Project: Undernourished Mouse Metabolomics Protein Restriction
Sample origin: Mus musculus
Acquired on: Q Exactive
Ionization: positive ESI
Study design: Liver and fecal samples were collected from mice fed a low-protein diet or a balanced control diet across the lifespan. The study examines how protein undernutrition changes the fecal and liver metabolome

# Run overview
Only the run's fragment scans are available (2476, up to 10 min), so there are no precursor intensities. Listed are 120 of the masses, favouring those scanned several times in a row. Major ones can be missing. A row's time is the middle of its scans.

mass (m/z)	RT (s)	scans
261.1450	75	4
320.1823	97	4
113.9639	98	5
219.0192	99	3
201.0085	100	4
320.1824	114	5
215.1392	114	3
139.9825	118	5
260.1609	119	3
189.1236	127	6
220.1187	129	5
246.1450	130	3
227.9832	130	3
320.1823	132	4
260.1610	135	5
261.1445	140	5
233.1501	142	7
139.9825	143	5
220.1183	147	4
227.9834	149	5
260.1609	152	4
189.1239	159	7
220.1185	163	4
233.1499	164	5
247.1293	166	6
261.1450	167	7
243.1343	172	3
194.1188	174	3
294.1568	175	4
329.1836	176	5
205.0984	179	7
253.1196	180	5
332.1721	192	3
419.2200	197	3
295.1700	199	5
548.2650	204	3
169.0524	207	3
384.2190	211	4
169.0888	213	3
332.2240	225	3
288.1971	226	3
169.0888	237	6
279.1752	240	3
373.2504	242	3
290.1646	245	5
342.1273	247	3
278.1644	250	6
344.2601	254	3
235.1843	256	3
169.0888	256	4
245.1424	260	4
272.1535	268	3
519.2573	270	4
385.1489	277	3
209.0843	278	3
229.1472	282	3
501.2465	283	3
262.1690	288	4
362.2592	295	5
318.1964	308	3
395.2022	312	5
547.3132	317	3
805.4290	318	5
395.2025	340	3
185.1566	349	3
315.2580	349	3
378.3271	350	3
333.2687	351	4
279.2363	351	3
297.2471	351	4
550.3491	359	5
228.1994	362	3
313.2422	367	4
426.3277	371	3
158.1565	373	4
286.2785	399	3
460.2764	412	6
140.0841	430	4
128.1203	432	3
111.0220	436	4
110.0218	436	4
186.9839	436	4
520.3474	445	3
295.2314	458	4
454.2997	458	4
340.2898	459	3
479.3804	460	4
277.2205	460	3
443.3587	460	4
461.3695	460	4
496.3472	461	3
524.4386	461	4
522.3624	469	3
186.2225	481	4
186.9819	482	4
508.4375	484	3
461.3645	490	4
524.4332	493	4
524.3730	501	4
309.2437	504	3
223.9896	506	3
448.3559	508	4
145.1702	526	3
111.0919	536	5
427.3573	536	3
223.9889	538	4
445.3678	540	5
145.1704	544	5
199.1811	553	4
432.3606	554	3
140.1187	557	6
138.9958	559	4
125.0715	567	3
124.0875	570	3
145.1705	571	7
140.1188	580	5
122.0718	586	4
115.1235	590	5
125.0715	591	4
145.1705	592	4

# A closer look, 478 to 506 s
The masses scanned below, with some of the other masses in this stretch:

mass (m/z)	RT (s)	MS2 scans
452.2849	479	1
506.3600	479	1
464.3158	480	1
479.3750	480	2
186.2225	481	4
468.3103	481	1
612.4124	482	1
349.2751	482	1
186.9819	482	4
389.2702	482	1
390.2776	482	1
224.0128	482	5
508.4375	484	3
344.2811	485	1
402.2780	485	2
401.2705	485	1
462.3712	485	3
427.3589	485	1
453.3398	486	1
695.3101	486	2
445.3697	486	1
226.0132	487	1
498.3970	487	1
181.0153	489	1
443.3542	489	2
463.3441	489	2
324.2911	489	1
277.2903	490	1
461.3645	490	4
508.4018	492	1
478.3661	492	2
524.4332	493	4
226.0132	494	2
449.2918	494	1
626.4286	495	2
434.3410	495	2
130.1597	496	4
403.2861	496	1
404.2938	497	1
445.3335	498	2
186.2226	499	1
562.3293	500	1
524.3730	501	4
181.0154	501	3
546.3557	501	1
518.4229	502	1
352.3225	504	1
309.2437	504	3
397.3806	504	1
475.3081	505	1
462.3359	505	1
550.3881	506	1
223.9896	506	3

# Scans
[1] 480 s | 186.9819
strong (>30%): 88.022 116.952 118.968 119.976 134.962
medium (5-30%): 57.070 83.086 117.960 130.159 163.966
Reads as inorganic or metal-containing ion. (p = 0.80)

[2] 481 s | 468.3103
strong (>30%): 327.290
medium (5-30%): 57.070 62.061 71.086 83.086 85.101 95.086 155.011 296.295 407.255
Fragments are those of a lysophosphatidylethanolamine. Mass fits LPE 17:0, C22H46NO7P, as [M+H]+.
Peak assignments: 57.070 = C4H9+ | 62.061 = C2H8NO+ | 71.086 = C5H11+ | 83.086 = C6H11+ | 85.101 = C6H13+ | 95.086 = C7H11+ | 155.011 = C3H8O5P+ | 296.295 = C19H38NO+ | 327.290 = C20H39O3+ | 407.255 = C20H40O6P+

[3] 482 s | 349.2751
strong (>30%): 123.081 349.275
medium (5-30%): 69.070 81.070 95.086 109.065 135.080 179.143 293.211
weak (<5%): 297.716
Tentatively 12,15-Epoxy-13,14-dimethyleicosa-10,12,14-trienoic acid, CCCCCc1oc(C=CCCCCCCCCC(=O)O)c(C)c1C or a related isomer (C22H36O3, [M+H]+). (p = 0.52).
Peak assignments: 69.070 = C5H9+ | 81.070 = C6H9+ | 95.086 = C7H11+ | 109.065 = C7H9O+ | 123.081 = C8H11O+ | 135.080 = C9H11O+ | 179.143 = C12H19O+ | 293.211 = C18H29O3+ | 349.275 = precursor

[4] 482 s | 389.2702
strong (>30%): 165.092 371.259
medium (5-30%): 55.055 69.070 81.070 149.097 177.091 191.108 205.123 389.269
Composition C24H37O4+; not identified further. This scan alone may not settle the call. (p = 0.96).
Peak assignments: 55.055 = C4H7+ | 69.070 = C5H9+ | 81.070 = C6H9+ | 149.097 = C10H13O+ | 165.092 = C10H13O2+ | 177.091 = C11H13O2+ | 191.108 = C12H15O2+ | 205.123 = C13H17O2+ | 371.259 = C24H35O3+ | 389.269 = precursor

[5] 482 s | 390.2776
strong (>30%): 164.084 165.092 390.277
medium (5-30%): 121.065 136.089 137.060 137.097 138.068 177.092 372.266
Mass differences fit H2O to 372.266. Formula candidates: C20H41NO4P+ 0.42; C22H36N3O3+ 0.32. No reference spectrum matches.

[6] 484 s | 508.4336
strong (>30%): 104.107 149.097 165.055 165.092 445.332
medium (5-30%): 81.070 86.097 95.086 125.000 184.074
Tentative composition C31H58NO4+. (p = 0.89). Class: Prenol lipids. This scan alone may not settle the call.
Peak assignments: 81.070 = C6H9+ | 95.086 = C7H11+ | 149.097 = C10H13O+ | 165.055 = C9H9O3+ | 165.092 = C10H13O2+

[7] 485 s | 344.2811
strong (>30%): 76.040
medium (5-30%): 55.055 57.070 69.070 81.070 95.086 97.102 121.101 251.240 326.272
Composition C19H38NO4+; not identified further. (p = 0.94). Class: Carboxylic acids and derivatives. This scan alone may not settle the call.
Peak assignments: 55.055 = C4H7+ | 57.070 = C4H9+ | 69.070 = C5H9+ | 76.040 = C2H6NO2+ | 81.070 = C6H9+ | 95.086 = C7H11+ | 97.102 = C7H13+ | 121.101 = C9H13+ | 326.272 = C19H36NO3+

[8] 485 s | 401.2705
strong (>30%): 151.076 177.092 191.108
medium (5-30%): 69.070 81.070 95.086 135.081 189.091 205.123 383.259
Tentatively 11'-carboxy-gamma-tocotrienol, CC(=CCCC1(C)CCc2cc(O)c(C)c(C)c2O1)CCC=C(C)CCC(=O)O (C25H36O4, [M+H]+). (p = 0.55).
Candidates for C25H36O4 [M+H]+, with the chance of each: 11'-carboxy-gamma-tocotrienol, CC(=CCCC1(C)CCc2cc(O)c(C)c(C)c2O1)CCC=C(C)CCC(=O)O, p=0.55 | other, p=0.45
Peak assignments: 69.070 = C5H9+ | 81.070 = C6H9+ | 95.086 = C7H11+ | 135.081 = C9H11O+ | 151.076 = C9H11O2+ | 177.092 = C11H13O2+ | 189.091 = C12H13O2+ | 191.108 = C12H15O2+ | 205.123 = C13H17O2+ | 383.259 = C25H35O3+

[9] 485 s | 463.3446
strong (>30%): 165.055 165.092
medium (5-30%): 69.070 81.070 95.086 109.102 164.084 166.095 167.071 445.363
Tentative composition C28H47O5+. (p = 0.73).
Peak assignments: 69.070 = C5H9+ | 81.070 = C6H9+ | 95.086 = C7H11+ | 109.102 = C8H13+ | 165.055 = C9H9O3+ | 165.092 = C10H13O2+ | 167.071 = C9H11O3+

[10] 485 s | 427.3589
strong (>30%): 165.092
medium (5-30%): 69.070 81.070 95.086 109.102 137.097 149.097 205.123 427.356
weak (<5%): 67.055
Composition C29H47O2+; not identified further. (p = 1.00).
Candidates for C29H46O2 [M+H]+, with the chance of each: CC(C)=CCCC(C)=CCCC(C)CCCC1(C)CCc2c(C)c(O)c(C)c(C)c2O1, p=0.46 | CC(C)=CCCC(C)=CCCC(C)=CCCC(C)CCc1c(C)c(O)c(C)c(C)c1O, p=0.06 | other, p=0.48
Peak assignments: 67.055 = C5H7+ | 69.070 = C5H9+ | 81.070 = C6H9+ | 95.086 = C7H11+ | 109.102 = C8H13+ | 137.097 = C9H13O+ | 149.097 = C10H13O+ | 165.092 = C10H13O2+ | 205.123 = C13H17O2+ | 427.356 = precursor

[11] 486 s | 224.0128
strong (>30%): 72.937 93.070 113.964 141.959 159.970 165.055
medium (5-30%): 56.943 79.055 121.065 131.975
Reads as inorganic or metal-containing ion. (p = 0.80)

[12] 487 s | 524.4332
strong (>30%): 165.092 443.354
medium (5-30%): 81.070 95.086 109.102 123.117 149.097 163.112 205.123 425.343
C31H58NO5+; most likely C31H54O5 as [M+NH4]+. No structure assigned. (p = 0.88).
Peak assignments: 81.070 = C6H9+ | 95.086 = C7H11+ | 109.102 = C8H13+ | 123.117 = C9H15+ | 149.097 = C10H13O+ | 163.112 = C11H15O+ | 165.092 = C10H13O2+ | 205.123 = C13H17O2+ | 425.343 = C29H45O2+ | 443.354 = C29H47O3+

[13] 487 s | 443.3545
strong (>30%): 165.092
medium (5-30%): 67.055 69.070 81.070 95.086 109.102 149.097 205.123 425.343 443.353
Composition C29H47O3+; not identified further. (p = 1.00).
Peak assignments: 67.055 = C5H7+ | 69.070 = C5H9+ | 81.070 = C6H9+ | 95.086 = C7H11+ | 109.102 = C8H13+ | 149.097 = C10H13O+ | 165.092 = C10H13O2+ | 205.123 = C13H17O2+ | 425.343 = C29H45O2+ | 443.353 = precursor

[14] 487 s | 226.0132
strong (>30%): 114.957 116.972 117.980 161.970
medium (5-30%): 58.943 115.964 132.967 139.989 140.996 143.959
Reads as inorganic or metal-containing ion. (p = 0.80)

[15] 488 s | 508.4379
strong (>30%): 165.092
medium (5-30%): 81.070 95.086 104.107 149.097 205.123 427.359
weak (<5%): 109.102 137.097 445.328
C31H58NO4+; most likely C31H54O4 as [M+NH4]+. No structure assigned. (p = 0.89).
Peak assignments: 81.070 = C6H9+ | 95.086 = C7H11+ | 109.102 = C8H13+ | 149.097 = C10H13O+ | 165.092 = C10H13O2+ | 205.123 = C13H17O2+ | 427.359 = C29H47O2+

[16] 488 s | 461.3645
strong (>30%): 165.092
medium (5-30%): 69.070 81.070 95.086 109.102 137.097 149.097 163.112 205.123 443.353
Composition C29H49O4+; not identified further. (p = 1.00).
Peak assignments: 69.070 = C5H9+ | 81.070 = C6H9+ | 95.086 = C7H11+ | 109.102 = C8H13+ | 137.097 = C9H13O+ | 149.097 = C10H13O+ | 163.112 = C11H15O+ | 165.092 = C10H13O2+ | 205.123 = C13H17O2+ | 443.353 = C29H47O3+

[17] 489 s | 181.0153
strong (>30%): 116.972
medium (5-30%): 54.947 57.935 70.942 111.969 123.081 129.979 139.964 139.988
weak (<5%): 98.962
Reads as inorganic or metal-containing ion. (p = 0.80)

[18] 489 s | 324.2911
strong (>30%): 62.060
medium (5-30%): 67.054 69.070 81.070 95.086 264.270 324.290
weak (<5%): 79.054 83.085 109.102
[M+H]+ of NAE 18:2, C20H37NO2. (p = 0.97).
Peak assignments: 62.060 = C2H8NO+ | 67.054 = C5H7+ | 69.070 = C5H9+ | 79.054 = C6H7+ | 81.070 = C6H9+ | 95.086 = C7H11+ | 264.270 = C18H34N+ | 324.290 = precursor

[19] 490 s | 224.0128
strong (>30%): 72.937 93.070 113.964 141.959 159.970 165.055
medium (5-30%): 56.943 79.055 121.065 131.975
Reads as inorganic or metal-containing ion. (p = 0.80)

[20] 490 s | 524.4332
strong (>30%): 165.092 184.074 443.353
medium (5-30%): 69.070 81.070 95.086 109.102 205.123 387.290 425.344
Formula candidates: C31H58NO5+ 0.74. If C31H58NO5+: fragments: 443.353 C29H47O3+, 425.344 C29H45O2+, 205.123 C13H17O2+, 165.092 C10H13O2+, 109.102 C8H13+, 95.086 C7H11+, 81.070 C6H9+, 69.070 C5H9+. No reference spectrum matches.

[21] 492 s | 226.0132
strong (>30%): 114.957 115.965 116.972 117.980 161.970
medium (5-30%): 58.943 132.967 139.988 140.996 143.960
Reads as inorganic or metal-containing ion. (p = 0.80)

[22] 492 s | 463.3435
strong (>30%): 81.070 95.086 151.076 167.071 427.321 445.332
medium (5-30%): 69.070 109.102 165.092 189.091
Composition C28H47O5+; not identified further. (p = 0.99).
Peak assignments: 69.070 = C5H9+ | 81.070 = C6H9+ | 95.086 = C7H11+ | 109.102 = C8H13+ | 151.076 = C9H11O2+ | 165.092 = C10H13O2+ | 167.071 = C9H11O3+ | 189.091 = C12H13O2+ | 427.321 = C28H43O3+ | 445.332 = C28H45O4+

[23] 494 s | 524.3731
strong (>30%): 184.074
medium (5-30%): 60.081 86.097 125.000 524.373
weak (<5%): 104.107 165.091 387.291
Level 3: LPC 18:0 | C26H54NO7P | [M+H]+.
Peak assignments: 60.081 = C3H10N+ | 86.097 = C5H12N+ | 125.000 = C2H6O4P+ | 165.091 = C10H13O2+ | 184.074 = C5H15NO4P+ | 524.373 = precursor

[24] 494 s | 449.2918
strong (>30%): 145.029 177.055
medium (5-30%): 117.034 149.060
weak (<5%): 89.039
C26H41O6+; most likely C26H40O6 as [M+H]+. No structure assigned. (p = 1.00).
Candidates for C26H40O6 [M+H]+, with the chance of each: 16-feruloyloxypalmitic acid, COc1cc(C=CC(=O)OCCCCCCCCCCCCCCCC(=O)O)ccc1O, p=0.48 | COC(=O)CCCCCCCCCCCCCCOC(=O)C=Cc1ccc(O)c(OC)c1 (in silico), p=0.03 | other, p=0.49
Peak assignments: 89.039 = C7H5+ | 117.034 = C8H5O+ | 145.029 = C9H5O2+ | 149.060 = C9H9O2+ | 177.055 = C10H9O3+

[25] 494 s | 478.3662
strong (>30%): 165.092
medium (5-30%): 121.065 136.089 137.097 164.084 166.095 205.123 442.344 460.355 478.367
Tentative composition C25H53NO5P+. This ion alone may not settle the call. (p = 0.58).
Peak assignments: 121.065 = C8H9O+ | 137.097 = C9H13O+ | 165.092 = C10H13O2+ | 205.123 = C13H17O2+ | 442.344 = C25H49NO3P+ | 460.355 = C25H51NO4P+ | 478.367 = precursor

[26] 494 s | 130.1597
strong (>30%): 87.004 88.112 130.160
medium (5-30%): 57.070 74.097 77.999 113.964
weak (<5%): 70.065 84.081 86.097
Composition C8H20N+; not identified further. (p = 1.00).
Peak assignments: 57.070 = C4H9+ | 74.097 = C4H12N+ | 86.097 = C5H12N+ | 88.112 = C5H14N+ | 130.160 = precursor

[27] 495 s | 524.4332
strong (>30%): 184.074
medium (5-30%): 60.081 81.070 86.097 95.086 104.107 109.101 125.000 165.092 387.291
Formula candidates: C31H58NO5+ 0.63. If C31H58NO5+: peaks explained: 165.092 C10H13O2+, 109.101 C8H13+, 95.086 C7H11+, 81.070 C6H9+. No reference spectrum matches.

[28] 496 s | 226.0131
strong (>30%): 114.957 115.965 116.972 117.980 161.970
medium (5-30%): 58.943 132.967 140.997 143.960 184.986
Reads as inorganic or metal-containing ion. (p = 0.80)

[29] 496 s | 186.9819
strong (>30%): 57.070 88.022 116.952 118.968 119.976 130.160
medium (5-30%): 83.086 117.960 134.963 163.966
Reads as inorganic or metal-containing ion. (p = 0.80)

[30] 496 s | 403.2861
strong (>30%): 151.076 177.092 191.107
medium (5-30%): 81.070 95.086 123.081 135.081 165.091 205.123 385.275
Composition C25H39O4+; not identified further. (p = 0.99).
Peak assignments: 81.070 = C6H9+ | 95.086 = C7H11+ | 123.081 = C8H11O+ | 135.081 = C9H11O+ | 151.076 = C9H11O2+ | 165.091 = C10H13O2+ | 177.092 = C11H13O2+ | 191.107 = C12H15O2+ | 205.123 = C13H17O2+ | 385.275 = C25H37O3+

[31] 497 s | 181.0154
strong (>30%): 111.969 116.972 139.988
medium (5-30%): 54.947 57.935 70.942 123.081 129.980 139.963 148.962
Reads as inorganic or metal-containing ion. (p = 0.80)

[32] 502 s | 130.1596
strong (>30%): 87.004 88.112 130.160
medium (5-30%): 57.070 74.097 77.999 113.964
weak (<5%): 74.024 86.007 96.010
Composition C8H20N+; not identified further. Possibly formed in the source.

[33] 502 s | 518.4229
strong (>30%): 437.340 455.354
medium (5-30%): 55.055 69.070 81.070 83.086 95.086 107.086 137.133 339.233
Tentative composition C32H56NO4+. (p = 0.69).
Peak assignments: 55.055 = C4H7+ | 69.070 = C5H9+ | 81.070 = C6H9+ | 83.086 = C6H11+ | 95.086 = C7H11+ | 107.086 = C8H11+ | 137.133 = C10H17+ | 437.340 = C30H45O2+ | 455.354 = C30H47O3+

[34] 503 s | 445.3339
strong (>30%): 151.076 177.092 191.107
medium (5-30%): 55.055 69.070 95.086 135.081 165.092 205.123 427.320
Tentative composition C28H45O4+. This scan alone may not settle the call. (p = 0.83).
Peak assignments: 55.055 = C4H7+ | 69.070 = C5H9+ | 95.086 = C7H11+ | 135.081 = C9H11O+ | 151.076 = C9H11O2+ | 165.092 = C10H13O2+ | 177.092 = C11H13O2+ | 191.107 = C12H15O2+ | 205.123 = C13H17O2+ | 427.320 = C28H43O3+

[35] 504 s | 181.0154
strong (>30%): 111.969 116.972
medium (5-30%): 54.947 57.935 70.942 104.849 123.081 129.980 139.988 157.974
Reads as inorganic or metal-containing ion. (p = 0.80)

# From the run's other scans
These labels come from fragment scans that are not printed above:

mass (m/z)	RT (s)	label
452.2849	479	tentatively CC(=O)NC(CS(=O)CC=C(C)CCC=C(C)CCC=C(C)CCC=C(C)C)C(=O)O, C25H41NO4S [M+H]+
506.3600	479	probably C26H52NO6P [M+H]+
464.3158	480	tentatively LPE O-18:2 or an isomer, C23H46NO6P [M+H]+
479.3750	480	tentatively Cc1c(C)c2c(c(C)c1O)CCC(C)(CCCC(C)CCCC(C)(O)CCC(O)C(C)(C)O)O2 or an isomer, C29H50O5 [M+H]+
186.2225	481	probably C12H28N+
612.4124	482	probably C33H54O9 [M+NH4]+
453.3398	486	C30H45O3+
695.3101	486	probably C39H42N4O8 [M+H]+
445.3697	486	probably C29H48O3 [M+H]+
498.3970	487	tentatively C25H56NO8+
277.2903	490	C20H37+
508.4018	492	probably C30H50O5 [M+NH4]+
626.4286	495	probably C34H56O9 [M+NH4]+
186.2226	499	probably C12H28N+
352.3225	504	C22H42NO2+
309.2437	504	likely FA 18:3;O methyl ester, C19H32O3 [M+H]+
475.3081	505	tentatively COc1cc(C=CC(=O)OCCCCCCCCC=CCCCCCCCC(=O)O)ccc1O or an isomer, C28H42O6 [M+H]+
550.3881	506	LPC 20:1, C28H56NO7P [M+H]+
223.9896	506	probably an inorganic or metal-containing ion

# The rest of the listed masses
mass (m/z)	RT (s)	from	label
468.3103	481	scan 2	LPE 17:0, C22H46NO7P [M+H]+
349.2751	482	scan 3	tentatively 12,15-Epoxy-13,14-dimethyleicosa-10,12,14-trienoic acid or an isomer, C22H36O3 [M+H]+
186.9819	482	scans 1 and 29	probably an inorganic or metal-containing ion
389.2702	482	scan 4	probably C24H37O4+
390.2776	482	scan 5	unknown
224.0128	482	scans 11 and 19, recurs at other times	probably an inorganic or metal-containing ion (perhaps background, or a peak's tail)
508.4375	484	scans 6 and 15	probably C31H54O4 [M+NH4]+
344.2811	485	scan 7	probably C19H38NO4+
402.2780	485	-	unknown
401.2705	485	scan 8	tentatively 11'-carboxy-gamma-tocotrienol, C25H36O4 [M+H]+
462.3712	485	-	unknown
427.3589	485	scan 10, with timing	probably [M+H-H2O]+ of the molecule that gives 445.3697 (C29H48O3)
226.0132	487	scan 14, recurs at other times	probably an inorganic or metal-containing ion (perhaps background, or a peak's tail)
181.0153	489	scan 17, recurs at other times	probably an inorganic or metal-containing ion (perhaps background, or a peak's tail)
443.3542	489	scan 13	C29H47O3+
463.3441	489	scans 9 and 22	tentatively C28H47O5+
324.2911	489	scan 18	NAE 18:2, C20H37NO2 [M+H]+
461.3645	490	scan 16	C29H49O4+
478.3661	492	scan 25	tentatively C25H53NO5P+
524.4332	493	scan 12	probably C31H54O5 [M+NH4]+
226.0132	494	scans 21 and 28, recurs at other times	probably an inorganic or metal-containing ion (perhaps background, or a peak's tail)
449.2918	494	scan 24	probably C26H40O6 [M+H]+
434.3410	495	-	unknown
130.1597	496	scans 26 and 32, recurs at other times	C8H20N+ (perhaps background, or a peak's tail)
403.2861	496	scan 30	C25H39O4+
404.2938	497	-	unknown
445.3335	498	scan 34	tentatively C28H45O4+
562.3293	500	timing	probably [M+K]+ of the molecule that gives 524.3730 (LPC 18:0)
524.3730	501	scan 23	LPC 18:0, C26H54NO7P [M+H]+
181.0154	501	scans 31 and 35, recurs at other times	probably an inorganic or metal-containing ion (perhaps background, or a peak's tail)
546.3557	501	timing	probably [M+Na]+ of the molecule that gives 524.3730 (LPC 18:0)
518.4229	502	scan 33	tentatively C32H56NO4+
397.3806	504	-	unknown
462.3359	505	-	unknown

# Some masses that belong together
- At 486 s, 2 masses probably come from one molecule, C29H48O3: 445.3697 [M+H]+ and 427.3589 [M+H-H2O]+.
- At 501 s, 3 masses probably come from one molecule, LPC 18:0 (C26H54NO7P): 524.3730 [M+H]+, 546.3557 [M+Na]+ and 562.3293 [M+K]+.